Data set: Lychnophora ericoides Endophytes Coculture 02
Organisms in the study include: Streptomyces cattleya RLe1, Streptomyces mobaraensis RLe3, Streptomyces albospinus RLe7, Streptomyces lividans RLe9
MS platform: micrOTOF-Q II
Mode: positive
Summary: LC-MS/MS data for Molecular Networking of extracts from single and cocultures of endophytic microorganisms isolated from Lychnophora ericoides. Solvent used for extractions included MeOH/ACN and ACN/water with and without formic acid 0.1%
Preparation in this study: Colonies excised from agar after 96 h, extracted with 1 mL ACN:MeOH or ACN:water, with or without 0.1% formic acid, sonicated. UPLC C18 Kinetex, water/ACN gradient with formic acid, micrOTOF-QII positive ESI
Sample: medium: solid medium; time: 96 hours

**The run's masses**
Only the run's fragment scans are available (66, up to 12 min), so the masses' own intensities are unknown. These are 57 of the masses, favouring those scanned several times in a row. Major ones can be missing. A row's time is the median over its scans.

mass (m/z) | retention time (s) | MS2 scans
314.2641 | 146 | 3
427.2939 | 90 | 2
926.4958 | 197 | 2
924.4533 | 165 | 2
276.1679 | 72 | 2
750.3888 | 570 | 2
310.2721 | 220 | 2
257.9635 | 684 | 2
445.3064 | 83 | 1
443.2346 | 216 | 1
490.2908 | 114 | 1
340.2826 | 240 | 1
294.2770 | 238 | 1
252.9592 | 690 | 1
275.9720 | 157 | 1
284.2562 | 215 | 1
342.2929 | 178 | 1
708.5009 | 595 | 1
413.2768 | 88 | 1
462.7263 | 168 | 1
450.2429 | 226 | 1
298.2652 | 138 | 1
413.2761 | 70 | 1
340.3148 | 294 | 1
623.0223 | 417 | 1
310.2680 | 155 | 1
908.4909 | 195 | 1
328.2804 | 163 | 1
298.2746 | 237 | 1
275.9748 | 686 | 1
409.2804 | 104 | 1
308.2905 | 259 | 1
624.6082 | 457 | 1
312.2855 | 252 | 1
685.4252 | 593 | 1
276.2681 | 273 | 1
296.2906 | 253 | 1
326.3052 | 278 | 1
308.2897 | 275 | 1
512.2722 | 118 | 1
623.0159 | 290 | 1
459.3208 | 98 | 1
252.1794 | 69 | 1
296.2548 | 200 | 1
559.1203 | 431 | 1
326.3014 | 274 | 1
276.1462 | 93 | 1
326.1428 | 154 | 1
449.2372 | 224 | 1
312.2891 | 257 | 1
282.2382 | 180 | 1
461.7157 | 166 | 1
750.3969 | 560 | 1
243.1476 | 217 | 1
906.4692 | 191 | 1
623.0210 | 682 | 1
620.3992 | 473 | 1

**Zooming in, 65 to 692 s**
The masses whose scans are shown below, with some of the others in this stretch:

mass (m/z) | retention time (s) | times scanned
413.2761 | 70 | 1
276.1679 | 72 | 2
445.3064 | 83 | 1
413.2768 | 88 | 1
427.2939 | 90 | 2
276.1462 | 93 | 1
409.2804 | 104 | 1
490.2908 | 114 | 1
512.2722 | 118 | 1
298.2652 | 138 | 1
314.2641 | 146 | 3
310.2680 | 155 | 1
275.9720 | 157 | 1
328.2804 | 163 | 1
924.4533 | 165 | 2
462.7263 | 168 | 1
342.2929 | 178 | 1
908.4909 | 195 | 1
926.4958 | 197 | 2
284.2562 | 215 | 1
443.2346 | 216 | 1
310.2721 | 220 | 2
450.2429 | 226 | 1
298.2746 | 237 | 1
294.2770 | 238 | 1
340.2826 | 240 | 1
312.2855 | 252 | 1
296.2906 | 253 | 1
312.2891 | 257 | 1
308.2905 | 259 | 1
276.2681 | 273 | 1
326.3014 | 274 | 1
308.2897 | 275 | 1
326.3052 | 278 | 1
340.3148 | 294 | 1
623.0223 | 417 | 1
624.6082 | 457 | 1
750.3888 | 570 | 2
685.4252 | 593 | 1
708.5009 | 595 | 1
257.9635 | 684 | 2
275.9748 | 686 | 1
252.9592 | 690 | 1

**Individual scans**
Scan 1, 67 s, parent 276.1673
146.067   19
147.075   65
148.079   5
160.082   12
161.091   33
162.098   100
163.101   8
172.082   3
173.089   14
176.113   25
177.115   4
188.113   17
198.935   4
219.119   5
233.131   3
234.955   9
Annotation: Fragments with one fitting formula: 161.091 C6H13N2O3+, 147.075 C5H11N2O3+. Candidate ion formulas, none certain: C10H22N5O4+, score 0.11. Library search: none.

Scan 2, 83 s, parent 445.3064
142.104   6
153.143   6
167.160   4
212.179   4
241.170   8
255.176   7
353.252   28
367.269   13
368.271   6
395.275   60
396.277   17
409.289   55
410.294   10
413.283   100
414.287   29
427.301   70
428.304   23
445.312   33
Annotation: Best ion formula, uncertain: C26H41N2O4+.

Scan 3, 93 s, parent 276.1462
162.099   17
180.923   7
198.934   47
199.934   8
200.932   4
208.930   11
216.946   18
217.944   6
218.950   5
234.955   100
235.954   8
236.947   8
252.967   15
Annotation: Likely inorganic or metal-containing ion.

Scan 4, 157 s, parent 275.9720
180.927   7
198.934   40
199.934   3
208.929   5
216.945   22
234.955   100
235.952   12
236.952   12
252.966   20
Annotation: Likely inorganic or metal-containing ion.

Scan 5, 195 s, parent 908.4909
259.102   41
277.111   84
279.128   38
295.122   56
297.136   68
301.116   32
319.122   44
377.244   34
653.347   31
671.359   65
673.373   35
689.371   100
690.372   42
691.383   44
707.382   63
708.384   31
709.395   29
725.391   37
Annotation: Ion C47H74NO16+, likely [M+H]+ of C47H73NO16; structure open.
Ranked candidates: CC1C=CC=CC=CC=CC=CC=CC=CC(OC2CC(N)C(O)C(C)O2)CC2OC(O)(CC(O)CC(O)C(O)CCC(O)CC(O)CC(=O)OC(C)C(C)C1O)CC(O)C2C(=O)O as [M+H]+: 16%; CC1CC(N)C(O)C(OC2C=CC=CC=CC=CC=CC=CC=CC(C)C(O)C(C)C(C)OC(=O)CC(O)CC(O)CCC(O)C(O)CC(O)CC3(O)CC(O)C(C(=O)O)C(C2)O3)O1 as [M+H]+: 11%; Nystatin, CC1C=CC=CCCC=CC=CC=CC=CC(OC2OC(C)C(O)C(N)C2O)CC2OC(O)(CC(O)C(O)CCC(O)CC(O)CC(O)CC(=O)OC(C)C(C)C1O)CC(O)C2C(=O)O as [M+H-H2O]+: 10%; something else: 63%
Peaks: 259.102 C8H19O9+; 319.122 C10H23O11+; 377.244 C26H33O2+; 653.347 C34H53O12+; 671.359 C34H55O13+; 673.373 C34H57O13+; 689.371 C34H57O14+; 691.383 C34H59O14+; 707.382 C34H59O15+; 709.395 C34H61O15+ (C13H13NO lost); 725.391 C34H61O16+ (C13H13N lost)

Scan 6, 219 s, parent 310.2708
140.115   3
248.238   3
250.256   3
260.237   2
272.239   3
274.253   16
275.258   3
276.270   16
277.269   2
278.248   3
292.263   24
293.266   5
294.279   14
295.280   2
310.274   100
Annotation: Candidate ion formulas, none certain: C19H36NO2+, score 0.79. The first would be C19H35NO2 as [M+H]+. Under C19H36NO2+: assigned product ions: 292.263 C19H34NO+, 278.248 C18H32NO+, 274.253 C19H32N+, 260.237 C18H30N+, 248.238 C17H30N+. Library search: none.

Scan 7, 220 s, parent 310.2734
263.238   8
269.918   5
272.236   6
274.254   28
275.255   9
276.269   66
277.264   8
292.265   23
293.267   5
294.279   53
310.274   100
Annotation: Formula only (level 4): ion C19H36NO2+; adduct uncertain.
Peaks: 263.238 C18H31O+ (CH5NO lost); 274.254 C19H32N+ (2 H2O lost); 292.265 C19H34NO+ (H2O lost); 310.274 precursor

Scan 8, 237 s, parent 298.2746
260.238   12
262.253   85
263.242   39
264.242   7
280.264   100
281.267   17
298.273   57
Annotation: A weak lead: SPB 18:2;O2, C18H35NO2, [M+H]+.
Peaks: 262.253 C18H32N+ (2 H2O lost); 280.264 C18H34NO+ (H2O lost); 298.273 precursor

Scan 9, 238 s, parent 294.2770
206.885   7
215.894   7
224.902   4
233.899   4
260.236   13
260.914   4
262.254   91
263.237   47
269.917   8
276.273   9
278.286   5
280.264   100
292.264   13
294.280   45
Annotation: Neutral losses: CH5N to 263.237. Candidate ion formulas, none certain: C19H36NO+, score 0.54. The first would be C19H35NO as [M+H]+. Under C19H36NO+: peaks explained: 280.264 C18H34NO+, 263.237 C18H31O+, 262.254 C18H32N+, 260.236 C18H30N+. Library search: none.

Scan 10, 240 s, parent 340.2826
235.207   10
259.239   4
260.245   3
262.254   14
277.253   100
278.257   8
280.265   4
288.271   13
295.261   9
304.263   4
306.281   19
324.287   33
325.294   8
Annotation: Candidate ion formulas, none certain: C20H38NO3+, score 0.58. The first would be C20H37NO3 as [M+H]+. Under C20H38NO3+: peaks explained: 304.263 C20H34NO+, 295.261 C19H35O2+, 277.253 C19H33O+, 262.254 C18H32N+, 259.239 C19H31+, 235.207 C16H27O+. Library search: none.

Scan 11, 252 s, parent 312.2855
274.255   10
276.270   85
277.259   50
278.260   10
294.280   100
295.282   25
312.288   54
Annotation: Ion C19H38NO2+, likely [M+H]+ of C19H37NO2; structure open.
Peaks: 276.270 C19H34N+ (2 H2O lost); 294.280 C19H36NO+ (H2O lost); 312.288 precursor

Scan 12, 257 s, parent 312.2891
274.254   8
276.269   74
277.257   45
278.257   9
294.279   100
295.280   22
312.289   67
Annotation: Ion C19H38NO2+, likely [M+H]+ of C19H37NO2; structure open.
Peaks: 276.269 C19H34N+ (2 H2O lost); 294.279 C19H36NO+ (H2O lost); 312.289 precursor

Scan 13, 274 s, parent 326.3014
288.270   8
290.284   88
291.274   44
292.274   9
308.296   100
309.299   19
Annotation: Best ion formula, uncertain: C20H40NO2+.
Peaks: 290.284 C20H36N+ (2 H2O lost); 308.296 C20H38NO+ (H2O lost)

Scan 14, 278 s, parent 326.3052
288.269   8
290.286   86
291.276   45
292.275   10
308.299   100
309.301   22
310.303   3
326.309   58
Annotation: Best ion formula, uncertain: C20H40NO2+.

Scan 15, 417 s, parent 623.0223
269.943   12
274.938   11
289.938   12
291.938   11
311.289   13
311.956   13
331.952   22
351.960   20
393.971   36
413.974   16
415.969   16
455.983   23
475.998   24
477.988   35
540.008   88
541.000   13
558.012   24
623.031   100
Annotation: Likely inorganic or metal-containing ion.

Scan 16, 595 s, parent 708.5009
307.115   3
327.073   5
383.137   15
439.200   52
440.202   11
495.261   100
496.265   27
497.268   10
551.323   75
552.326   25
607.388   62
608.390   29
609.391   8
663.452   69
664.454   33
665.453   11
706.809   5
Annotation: Candidate ion formulas, none certain: C40H70NO9+, score 0.09. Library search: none.

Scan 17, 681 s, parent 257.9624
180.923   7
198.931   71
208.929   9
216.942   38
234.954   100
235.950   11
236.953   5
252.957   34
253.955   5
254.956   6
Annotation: Likely inorganic or metal-containing ion.

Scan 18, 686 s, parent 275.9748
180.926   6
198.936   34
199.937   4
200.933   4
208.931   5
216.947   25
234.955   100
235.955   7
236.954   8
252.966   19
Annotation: Likely inorganic or metal-containing ion.

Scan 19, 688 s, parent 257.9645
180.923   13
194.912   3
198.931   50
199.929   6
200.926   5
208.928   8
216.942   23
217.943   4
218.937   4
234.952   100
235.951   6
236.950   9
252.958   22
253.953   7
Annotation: Likely inorganic or metal-containing ion.

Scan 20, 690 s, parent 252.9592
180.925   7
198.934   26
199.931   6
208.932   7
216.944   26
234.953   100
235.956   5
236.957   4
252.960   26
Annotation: Likely inorganic or metal-containing ion.

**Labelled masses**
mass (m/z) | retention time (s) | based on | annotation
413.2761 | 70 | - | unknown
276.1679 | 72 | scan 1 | unknown
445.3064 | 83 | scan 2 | tentatively C26H41N2O4+
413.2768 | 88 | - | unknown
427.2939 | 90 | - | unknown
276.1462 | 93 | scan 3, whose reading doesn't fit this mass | unknown
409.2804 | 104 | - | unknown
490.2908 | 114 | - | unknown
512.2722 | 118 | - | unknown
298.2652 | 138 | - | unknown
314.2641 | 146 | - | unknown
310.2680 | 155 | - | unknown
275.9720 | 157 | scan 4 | probably an inorganic or metal-containing ion
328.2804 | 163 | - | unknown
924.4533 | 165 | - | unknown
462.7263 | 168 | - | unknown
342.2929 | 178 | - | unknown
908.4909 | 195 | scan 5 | probably C47H73NO16 [M+H]+
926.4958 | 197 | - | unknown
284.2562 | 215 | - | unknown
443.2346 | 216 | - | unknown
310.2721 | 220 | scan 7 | C19H36NO2+
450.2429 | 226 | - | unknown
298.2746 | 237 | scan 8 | tentatively SPB 18:2;O2, C18H35NO2 [M+H]+
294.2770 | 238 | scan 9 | unknown
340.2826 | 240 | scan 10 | unknown
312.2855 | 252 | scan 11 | probably C19H37NO2 [M+H]+
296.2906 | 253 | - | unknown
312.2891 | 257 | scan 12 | probably C19H37NO2 [M+H]+
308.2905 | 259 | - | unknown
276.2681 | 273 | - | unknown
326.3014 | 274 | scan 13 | tentatively C20H40NO2+
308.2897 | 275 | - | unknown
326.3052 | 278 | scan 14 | tentatively C20H40NO2+
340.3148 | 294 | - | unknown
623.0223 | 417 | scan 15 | probably an inorganic or metal-containing ion
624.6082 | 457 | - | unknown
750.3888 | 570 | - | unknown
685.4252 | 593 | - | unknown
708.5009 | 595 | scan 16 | unknown
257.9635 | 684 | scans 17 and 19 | probably an inorganic or metal-containing ion
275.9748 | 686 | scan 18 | probably an inorganic or metal-containing ion
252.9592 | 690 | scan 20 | probably an inorganic or metal-containing ion